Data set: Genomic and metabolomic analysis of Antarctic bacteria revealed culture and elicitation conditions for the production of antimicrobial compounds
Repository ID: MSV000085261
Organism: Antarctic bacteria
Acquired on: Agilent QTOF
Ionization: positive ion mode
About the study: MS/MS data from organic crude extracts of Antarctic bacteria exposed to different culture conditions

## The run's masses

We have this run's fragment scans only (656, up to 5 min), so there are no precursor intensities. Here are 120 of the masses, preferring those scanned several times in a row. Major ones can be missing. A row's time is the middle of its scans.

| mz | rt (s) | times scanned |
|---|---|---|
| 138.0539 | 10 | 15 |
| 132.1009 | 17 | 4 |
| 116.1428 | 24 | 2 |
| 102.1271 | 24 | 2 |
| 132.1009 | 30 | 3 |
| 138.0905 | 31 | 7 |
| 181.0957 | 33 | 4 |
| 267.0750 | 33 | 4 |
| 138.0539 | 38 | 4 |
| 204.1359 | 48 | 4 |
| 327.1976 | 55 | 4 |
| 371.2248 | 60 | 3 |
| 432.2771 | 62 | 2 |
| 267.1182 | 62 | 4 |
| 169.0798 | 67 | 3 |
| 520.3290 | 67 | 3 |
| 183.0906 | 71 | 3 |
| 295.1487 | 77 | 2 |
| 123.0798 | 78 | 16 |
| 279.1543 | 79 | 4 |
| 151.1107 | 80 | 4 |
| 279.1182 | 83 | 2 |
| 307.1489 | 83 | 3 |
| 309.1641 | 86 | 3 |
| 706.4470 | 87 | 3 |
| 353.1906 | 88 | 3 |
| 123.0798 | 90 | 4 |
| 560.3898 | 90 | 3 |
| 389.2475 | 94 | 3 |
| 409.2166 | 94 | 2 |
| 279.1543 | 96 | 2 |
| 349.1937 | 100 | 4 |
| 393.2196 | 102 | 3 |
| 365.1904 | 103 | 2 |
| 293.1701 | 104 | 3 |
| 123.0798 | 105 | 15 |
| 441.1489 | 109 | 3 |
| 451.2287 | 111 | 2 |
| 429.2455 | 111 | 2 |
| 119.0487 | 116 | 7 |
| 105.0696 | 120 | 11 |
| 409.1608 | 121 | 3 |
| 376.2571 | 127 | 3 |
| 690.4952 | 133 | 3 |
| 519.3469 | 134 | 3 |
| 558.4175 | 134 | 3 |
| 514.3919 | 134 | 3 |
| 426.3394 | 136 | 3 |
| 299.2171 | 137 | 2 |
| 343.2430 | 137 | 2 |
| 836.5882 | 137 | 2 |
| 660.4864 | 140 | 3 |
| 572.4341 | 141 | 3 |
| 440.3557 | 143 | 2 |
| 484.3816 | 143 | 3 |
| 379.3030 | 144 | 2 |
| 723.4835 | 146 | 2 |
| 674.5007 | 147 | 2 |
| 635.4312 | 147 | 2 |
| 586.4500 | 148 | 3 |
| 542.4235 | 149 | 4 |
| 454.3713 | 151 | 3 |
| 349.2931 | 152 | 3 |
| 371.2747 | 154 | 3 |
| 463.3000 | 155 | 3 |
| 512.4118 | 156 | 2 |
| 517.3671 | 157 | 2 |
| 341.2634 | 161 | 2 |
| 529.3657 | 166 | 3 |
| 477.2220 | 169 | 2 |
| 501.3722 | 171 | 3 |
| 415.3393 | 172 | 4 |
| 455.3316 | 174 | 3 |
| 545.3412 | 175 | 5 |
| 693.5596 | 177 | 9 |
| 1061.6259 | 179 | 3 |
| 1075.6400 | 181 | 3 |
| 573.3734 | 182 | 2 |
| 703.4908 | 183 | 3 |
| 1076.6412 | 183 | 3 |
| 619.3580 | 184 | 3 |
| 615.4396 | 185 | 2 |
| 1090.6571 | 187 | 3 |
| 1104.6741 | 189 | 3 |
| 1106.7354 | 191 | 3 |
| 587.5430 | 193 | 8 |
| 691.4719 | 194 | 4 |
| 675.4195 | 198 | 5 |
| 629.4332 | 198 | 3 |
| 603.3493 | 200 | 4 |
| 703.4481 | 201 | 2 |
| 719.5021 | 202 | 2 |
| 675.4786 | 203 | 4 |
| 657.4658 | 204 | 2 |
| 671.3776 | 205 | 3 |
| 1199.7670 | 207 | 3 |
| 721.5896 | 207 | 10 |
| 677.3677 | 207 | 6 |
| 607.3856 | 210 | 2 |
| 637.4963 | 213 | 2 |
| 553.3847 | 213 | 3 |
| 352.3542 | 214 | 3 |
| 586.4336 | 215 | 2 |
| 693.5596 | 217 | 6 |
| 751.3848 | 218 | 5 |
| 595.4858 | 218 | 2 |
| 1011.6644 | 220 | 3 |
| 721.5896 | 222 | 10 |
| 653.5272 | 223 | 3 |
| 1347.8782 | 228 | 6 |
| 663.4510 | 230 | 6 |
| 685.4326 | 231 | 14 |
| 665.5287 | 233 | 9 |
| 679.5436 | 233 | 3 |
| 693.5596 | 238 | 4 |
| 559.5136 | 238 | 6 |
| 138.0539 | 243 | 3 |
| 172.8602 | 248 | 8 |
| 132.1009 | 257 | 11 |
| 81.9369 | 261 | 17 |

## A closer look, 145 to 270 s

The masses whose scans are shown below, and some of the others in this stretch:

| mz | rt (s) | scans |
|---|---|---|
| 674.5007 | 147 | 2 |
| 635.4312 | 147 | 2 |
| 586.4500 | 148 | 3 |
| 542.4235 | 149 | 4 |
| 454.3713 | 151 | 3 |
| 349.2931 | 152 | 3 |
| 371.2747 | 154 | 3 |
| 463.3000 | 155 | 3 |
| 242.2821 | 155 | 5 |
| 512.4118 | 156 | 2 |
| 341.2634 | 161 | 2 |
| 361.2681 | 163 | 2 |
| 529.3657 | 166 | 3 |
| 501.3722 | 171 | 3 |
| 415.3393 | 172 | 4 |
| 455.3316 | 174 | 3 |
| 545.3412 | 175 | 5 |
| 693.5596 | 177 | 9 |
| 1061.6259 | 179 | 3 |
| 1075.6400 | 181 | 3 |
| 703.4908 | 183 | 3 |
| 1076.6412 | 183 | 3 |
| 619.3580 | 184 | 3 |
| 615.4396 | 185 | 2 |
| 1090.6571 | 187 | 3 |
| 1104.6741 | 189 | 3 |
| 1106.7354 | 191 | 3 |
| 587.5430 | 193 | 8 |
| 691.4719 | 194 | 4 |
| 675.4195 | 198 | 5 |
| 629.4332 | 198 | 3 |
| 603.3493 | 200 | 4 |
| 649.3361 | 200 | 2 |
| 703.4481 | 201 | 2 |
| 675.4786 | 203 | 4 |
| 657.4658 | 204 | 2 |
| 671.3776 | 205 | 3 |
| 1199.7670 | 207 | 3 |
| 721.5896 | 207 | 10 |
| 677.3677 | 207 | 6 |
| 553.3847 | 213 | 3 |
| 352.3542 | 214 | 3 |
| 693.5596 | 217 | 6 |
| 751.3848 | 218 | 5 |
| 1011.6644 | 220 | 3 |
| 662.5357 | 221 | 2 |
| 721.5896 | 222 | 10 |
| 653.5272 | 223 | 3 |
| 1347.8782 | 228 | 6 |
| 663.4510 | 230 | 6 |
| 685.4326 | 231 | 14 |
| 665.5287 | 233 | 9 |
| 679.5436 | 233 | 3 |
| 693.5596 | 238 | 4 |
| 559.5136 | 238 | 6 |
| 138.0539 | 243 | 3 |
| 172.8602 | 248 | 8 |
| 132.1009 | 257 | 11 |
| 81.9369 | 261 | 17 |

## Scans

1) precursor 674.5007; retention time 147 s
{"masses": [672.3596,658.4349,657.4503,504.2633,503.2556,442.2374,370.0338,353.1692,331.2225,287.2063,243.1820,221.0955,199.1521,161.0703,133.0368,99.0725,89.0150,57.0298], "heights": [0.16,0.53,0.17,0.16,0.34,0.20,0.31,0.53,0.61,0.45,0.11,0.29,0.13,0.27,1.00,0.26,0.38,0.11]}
Tentative composition C33H72NO12+. This scan alone may not settle the call.

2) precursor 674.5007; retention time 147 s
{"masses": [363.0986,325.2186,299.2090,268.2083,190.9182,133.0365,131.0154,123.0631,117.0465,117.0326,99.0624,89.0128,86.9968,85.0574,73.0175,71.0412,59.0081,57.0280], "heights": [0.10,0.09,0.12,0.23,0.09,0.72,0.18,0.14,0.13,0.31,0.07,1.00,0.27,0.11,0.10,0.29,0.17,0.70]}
Tentative composition C33H72NO12+. This scan alone may not settle the call. Much of the strong signal is not assigned to this ion.

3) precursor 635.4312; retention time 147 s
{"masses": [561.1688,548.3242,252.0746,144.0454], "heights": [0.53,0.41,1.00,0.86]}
Tentative composition C31H64NaO11+. This ion alone may not settle the call.

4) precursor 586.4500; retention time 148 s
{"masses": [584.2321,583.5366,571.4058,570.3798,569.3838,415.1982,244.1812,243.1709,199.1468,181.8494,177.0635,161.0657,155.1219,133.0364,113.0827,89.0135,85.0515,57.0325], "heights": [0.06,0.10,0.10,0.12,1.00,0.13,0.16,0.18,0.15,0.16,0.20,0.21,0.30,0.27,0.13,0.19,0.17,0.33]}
Tentative composition C29H64NO10+. This scan alone may not settle the call.

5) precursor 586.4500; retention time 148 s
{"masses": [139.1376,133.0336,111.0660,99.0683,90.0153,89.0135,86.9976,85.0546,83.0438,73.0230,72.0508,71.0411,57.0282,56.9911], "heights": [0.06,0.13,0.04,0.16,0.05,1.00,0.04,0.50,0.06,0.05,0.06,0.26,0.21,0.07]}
The ion is C29H64NO10+. This scan alone may not settle the call. Much of the strong signal is not assigned to this ion.

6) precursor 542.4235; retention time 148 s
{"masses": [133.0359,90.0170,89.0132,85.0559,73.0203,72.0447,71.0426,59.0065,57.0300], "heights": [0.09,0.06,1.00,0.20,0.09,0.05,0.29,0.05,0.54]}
Tentative composition C27H60NO9+. This scan alone may not settle the call. Much of the strong signal is not assigned to this ion.

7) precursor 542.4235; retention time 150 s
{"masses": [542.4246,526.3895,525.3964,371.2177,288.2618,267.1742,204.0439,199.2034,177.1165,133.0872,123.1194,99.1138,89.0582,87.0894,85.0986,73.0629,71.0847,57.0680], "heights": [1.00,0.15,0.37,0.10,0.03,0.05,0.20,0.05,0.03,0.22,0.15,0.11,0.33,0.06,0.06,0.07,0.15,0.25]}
Tentative composition C27H60NO9+. (p = 0.85). Class: Organooxygen compounds.
Fragment ions:
71.0847 = C5H11+
73.0629 = C4H9O+
89.0582 = C4H9O2+
199.2034 = C13H27O+
267.1742 = C19H23O+
525.3964 = C27H57O9+ (loss of NH3)
526.3895 = C26H56NO9+ (loss of CH4)
542.4246 = C27H60NO9+ precursor

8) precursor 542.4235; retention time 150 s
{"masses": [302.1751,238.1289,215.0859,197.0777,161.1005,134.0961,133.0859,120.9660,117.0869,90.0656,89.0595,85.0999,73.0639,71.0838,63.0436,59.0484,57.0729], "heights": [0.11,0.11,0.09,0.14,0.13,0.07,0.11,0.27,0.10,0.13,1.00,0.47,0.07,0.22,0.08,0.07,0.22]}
[M+NH4]+ of C27H56O9; a weak lead is CCCCCCCCCCCCOCOCCOCCOCCOCCOCCOCCOCCO or something close to it. (p = 0.51).
Fragment ions:
59.0484 = C3H7O+
63.0436 = C2H7O2+
71.0838 = C5H11+
73.0639 = C4H9O+
85.0999 = C6H13+
89.0595 = C4H9O2+
133.0859 = C6H13O3+
238.1289 = C9H20NO6+

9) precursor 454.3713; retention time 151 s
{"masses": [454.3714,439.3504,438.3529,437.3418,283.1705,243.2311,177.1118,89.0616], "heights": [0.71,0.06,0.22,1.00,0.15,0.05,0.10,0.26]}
Likely formula C23H48O7 ([M+NH4]+, ion C23H52NO7+). This scan alone may not settle the call. (p = 0.92).
Fragment ions:
177.1118 = C8H17O4+
243.2311 = C15H31O2+
437.3418 = C23H49O7+ (loss of NH3)
454.3714 = C23H52NO7+ precursor
Chance of each structure for C23H48O7 [M+NH4]+:
CCCCCCCCCCCOCCOCCOCCOCCOCCOCCO, p=0.19
other, p=0.81

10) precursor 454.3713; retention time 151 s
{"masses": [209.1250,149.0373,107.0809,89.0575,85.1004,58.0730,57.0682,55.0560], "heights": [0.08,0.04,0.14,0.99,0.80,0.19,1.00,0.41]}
Likely formula C23H48O7 ([M+NH4]+, ion C23H52NO7+). (p = 0.92). Class: Organooxygen compounds. This scan alone may not settle the call.
Fragment ions:
57.0682 = C4H9+
85.1004 = C6H13+
Chance of each structure for C23H48O7 [M+NH4]+:
CCCCCCCCOCC(C)OCC(C)OCC(C)OCCOCCOCCO (in silico), p=0.16
other, p=0.84

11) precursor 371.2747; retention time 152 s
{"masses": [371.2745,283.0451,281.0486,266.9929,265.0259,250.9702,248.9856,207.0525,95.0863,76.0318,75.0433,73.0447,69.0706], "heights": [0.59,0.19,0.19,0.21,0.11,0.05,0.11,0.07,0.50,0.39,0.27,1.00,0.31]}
The ion is C19H40NaO5+. This ion alone may not settle the call.

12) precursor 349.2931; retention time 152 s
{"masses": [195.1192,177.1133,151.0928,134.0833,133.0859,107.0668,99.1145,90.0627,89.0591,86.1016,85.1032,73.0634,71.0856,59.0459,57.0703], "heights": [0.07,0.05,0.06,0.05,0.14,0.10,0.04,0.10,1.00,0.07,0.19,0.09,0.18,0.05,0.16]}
Likely formula C19H40O5 ([M+H]+, ion C19H41O5+). (p = 0.95).
Fragment ions:
57.0703 = C4H9+
71.0856 = C5H11+
73.0634 = C4H9O+

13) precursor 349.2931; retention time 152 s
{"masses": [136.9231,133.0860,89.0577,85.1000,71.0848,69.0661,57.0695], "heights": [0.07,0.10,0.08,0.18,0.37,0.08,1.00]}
[M+H]+ of C19H40O5; a weak lead is 2-[2-[2-(2-undecoxyethoxy)ethoxy]ethoxy]ethanol, CCCCCCCCCCCOCCOCCOCCOCCO or something close to it. (p = 0.54). Class: Organooxygen compounds.
Fragment ions:
57.0695 = C4H9+
71.0848 = C5H11+
85.1000 = C6H13+

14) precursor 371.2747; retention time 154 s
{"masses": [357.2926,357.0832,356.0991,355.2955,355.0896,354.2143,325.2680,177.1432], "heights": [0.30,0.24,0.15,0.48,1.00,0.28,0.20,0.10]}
Comes out with scan 13, and the two masses fit one molecule, C19H40O5, as [M+H]+ there and [M+Na]+ here. That would make the ion C19H40NaO5+.

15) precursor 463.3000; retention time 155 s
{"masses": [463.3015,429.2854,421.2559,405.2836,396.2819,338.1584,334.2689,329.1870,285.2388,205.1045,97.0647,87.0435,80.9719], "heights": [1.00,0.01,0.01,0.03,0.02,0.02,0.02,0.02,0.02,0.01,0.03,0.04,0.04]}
Likely formula C25H44O6 ([M+Na]+, ion C25H44NaO6+). This scan alone may not settle the call. (p = 0.84).
Fragment ions:
87.0435 = C4H7O2+
97.0647 = C6H9O+
205.1045 = C9H17O5+
285.2388 = C17H33O3+ (loss of C8H11NaO3)
421.2559 = C22H38NaO6+ (loss of C3H6)
463.3015 = C25H44NaO6+ precursor
Chance of each structure for C25H44O6 [M+Na]+:
CCCCCCC(C)(C)c1ccc(OCCOCCOCCOCCOCCO)cc1, p=0.19
CCC(C)(C)CC(C)(C)c1ccc(OCCOCCOCCOCCOCCO)cc1 (in silico), p=0.03
other, p=0.78

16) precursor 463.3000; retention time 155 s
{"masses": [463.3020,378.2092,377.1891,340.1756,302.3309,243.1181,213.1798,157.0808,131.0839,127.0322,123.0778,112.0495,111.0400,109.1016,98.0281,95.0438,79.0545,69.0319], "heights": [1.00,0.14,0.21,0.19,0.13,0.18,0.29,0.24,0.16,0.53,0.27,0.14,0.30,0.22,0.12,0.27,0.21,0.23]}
Tentative composition C25H44NaO6+. This scan alone may not settle the call.

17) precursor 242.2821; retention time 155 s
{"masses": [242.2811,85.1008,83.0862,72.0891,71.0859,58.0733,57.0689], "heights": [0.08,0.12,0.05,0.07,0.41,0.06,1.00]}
The ion is C16H36N+. (p = 1.00). Class: Organonitrogen compounds.
Fragment ions:
57.0689 = C4H9+ (loss of C12H27N)
71.0859 = C5H11+ (loss of C11H25N)
83.0862 = C6H11+
85.1008 = C6H13+ (loss of C10H23N)
242.2811 = C16H36N+ precursor

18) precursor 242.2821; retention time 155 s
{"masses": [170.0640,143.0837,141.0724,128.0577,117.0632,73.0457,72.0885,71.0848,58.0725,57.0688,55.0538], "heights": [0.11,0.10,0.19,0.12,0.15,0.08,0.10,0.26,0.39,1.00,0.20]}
The ion is C16H36N+. This scan alone may not settle the call. (p = 0.96).
Fragment ions:
55.0538 = C4H7+
57.0688 = C4H9+ (loss of C12H27N)
71.0848 = C5H11+ (loss of C11H25N)

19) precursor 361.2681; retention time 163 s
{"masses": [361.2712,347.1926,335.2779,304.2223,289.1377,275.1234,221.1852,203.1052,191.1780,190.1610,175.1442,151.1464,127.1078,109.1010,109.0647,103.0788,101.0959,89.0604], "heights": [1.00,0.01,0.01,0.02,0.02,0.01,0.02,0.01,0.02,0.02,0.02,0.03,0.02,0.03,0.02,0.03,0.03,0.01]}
Low-mass fragments fit 109.1010 C8H13+, 89.0604 C4H9O2+. Possible markers: 89.0604 (polyethylene glycol unit). No formula scored well. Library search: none.

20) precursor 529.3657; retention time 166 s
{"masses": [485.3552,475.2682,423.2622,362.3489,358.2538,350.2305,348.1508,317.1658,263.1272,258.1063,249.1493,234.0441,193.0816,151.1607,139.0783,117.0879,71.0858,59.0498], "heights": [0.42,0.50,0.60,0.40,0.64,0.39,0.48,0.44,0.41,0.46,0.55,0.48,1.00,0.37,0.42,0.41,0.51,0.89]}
Low-mass fragments fit 71.0858 C5H11+, 59.0498 C3H7O+. No formula scored well. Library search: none.

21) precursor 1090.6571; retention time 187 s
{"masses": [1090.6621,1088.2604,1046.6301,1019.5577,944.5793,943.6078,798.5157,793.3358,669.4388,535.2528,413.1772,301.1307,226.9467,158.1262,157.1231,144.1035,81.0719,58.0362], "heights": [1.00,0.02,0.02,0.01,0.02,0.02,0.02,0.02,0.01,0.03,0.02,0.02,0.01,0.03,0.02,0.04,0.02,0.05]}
Low-mass fragments fit 157.1231 C9H17O2+. No formula scored well. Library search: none.

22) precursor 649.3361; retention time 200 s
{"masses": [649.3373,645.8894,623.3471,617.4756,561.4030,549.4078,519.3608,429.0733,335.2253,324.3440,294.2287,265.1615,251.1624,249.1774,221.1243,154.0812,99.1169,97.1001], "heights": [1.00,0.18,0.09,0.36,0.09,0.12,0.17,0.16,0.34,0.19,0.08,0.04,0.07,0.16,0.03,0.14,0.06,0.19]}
Low-mass fragments fit 99.1169 C7H15+, 97.1001 C7H13+. No formula scored well. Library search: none.

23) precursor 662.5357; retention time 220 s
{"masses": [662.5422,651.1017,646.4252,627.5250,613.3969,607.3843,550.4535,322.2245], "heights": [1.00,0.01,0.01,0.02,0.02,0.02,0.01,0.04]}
Tentative composition C39H74NaO6+. The selected precursor is its M+1 isotope peak.

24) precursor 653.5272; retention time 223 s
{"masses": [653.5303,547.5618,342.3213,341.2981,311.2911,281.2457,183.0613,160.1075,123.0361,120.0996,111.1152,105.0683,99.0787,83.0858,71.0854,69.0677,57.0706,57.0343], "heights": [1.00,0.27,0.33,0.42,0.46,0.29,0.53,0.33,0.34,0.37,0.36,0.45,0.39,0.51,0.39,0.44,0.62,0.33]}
Low-mass fragments fit 111.1152 C8H15+, 83.0858 C6H11+, 71.0854 C5H11+, 57.0706 C4H9+, 57.0343 C3H5O+. No formula scored well. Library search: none.

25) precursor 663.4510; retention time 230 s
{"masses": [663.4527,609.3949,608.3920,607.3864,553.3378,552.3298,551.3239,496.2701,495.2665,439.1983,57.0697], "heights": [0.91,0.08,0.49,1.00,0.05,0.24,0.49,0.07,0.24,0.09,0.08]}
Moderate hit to Tris(2,4-di-tert-butylphenyl)phosphate, CC(C)(C)c1ccc(OP(=O)(Oc2ccc(C(C)(C)C)cc2C(C)(C)C)Oc2ccc(C(C)(C)C)cc2C(C)(C)C)c(C(C)(C)C)c1; C42H63O4P as [M+H]+. The formula is firmer than the structure.
Fragment ions:
495.2665 = C30H40O4P+ (loss of C12H24)
553.3378 = C34H50O4P+ (loss of C8H14)
607.3864 = C38H56O4P+ (loss of C4H8)
663.4527 = C42H64O4P+ precursor

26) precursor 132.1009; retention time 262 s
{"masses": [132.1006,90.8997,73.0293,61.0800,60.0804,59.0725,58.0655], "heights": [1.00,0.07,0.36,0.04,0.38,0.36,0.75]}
The ion is C6H14NO2+. (p = 1.00). Class: Organonitrogen compounds.
Fragment ions:
58.0655 = C3H8N+ (loss of C3H6O2)
60.0804 = C3H10N+ (loss of C3H4O2)
73.0293 = C3H5O2+ (loss of C3H9N)
132.1006 = C6H14NO2+ precursor
Chance of each structure for C6H13NO2 [M+H]+:
Beta-alanine betaine, C[N+](C)(C)CCC(=O)[O-], p=0.53
other, p=0.47

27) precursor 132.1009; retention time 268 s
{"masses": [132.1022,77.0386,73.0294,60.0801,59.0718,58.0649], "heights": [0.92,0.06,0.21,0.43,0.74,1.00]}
The ion is C6H14NO2+. (p = 1.00). Class: Organonitrogen compounds.
Fragment ions:
58.0649 = C3H8N+ (loss of C3H6O2)
60.0801 = C3H10N+ (loss of C3H4O2)
73.0294 = C3H5O2+ (loss of C3H9N)
132.1022 = C6H14NO2+ precursor
Chance of each structure for C6H13NO2 [M+H]+:
Beta-alanine betaine, C[N+](C)(C)CCC(=O)[O-], p=0.53
other, p=0.47

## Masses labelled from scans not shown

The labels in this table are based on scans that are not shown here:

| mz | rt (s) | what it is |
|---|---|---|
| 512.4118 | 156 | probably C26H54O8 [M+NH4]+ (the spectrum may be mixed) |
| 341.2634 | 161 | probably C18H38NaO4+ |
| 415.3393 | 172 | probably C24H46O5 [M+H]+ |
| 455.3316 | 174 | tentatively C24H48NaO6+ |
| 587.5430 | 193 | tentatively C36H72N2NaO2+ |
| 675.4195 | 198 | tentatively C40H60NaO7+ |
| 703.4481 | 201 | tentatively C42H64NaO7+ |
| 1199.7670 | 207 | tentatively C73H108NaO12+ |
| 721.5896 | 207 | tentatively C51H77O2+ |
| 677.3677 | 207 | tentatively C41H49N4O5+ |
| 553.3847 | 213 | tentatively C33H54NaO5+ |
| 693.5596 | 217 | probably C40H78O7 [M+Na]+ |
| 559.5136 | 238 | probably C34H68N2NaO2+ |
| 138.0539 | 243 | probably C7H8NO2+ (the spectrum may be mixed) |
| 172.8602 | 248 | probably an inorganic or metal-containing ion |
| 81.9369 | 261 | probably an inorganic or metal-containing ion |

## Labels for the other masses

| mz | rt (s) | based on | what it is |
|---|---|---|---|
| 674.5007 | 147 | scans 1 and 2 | tentatively C33H72NO12+ |
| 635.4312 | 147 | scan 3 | tentatively C31H64NaO11+ |
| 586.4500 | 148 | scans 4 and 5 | tentatively C29H64NO10+ |
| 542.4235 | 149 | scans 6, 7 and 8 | tentatively CCCCCCCCCCCCOCOCCOCCOCCOCCOCCOCCOCCO or an isomer, C27H56O9 [M+NH4]+, usually a lab contaminant |
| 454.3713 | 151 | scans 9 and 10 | probably C23H48O7 [M+NH4]+ |
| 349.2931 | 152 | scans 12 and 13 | tentatively 2-[2-[2-(2-undecoxyethoxy)ethoxy]ethoxy]ethanol or an isomer, C19H40O5 [M+H]+, usually a lab contaminant |
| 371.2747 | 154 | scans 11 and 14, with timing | probably [M+Na]+ of the molecule that gives 349.2931 (C19H40O5), usually a lab contaminant |
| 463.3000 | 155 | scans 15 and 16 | probably C25H44O6 [M+Na]+ |
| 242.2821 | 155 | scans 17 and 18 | C16H36N+ |
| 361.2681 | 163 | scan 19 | unlabelled |
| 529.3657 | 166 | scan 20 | unlabelled |
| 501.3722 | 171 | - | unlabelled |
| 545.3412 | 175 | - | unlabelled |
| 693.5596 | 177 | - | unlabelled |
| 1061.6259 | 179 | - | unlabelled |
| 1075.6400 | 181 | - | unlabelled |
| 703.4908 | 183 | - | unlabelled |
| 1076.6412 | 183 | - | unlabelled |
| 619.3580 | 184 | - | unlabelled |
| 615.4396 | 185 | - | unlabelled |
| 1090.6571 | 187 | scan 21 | unlabelled |
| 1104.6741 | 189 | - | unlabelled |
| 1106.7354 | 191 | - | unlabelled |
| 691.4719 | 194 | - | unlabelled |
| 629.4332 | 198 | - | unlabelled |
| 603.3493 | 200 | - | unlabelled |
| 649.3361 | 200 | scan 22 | unlabelled |
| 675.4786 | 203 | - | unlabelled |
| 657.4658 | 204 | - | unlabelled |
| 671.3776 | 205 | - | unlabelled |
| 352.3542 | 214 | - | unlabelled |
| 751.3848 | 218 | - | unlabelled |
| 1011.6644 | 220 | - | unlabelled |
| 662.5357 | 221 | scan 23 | perhaps an isotope peak of C39H74NaO6+ |
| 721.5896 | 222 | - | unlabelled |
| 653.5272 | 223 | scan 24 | unlabelled |
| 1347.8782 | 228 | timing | probably [2M+Na]+ of the molecule that gives 663.4510 (tentatively Tris(2,4-di-tert-butylphenyl)phosphate or an isomer), usually a lab contaminant |
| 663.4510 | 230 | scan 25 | tentatively Tris(2,4-di-tert-butylphenyl)phosphate or an isomer, C42H63O4P [M+H]+, usually a lab contaminant |
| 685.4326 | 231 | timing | probably [M+Na]+ of the molecule that gives 663.4510 (tentatively Tris(2,4-di-tert-butylphenyl)phosphate or an isomer), usually a lab contaminant |
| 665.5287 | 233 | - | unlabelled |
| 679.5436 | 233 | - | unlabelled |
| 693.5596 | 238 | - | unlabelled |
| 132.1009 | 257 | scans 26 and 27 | C6H14NO2+ |

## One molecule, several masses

- At 152 s, 2 masses probably come from one molecule, tentatively 2-[2-[2-(2-undecoxyethoxy)ethoxy]ethoxy]ethanol or an isomer (C19H40O5), usually a lab contaminant: 349.2931 [M+H]+ and 371.2747 [M+Na]+.
- At 230 s, 3 masses probably come from one molecule, tentatively Tris(2,4-di-tert-butylphenyl)phosphate or an isomer (C42H63O4P), usually a lab contaminant: 663.4510 [M+H]+, 685.4326 [M+Na]+ and 1347.8782 [2M+Na]+.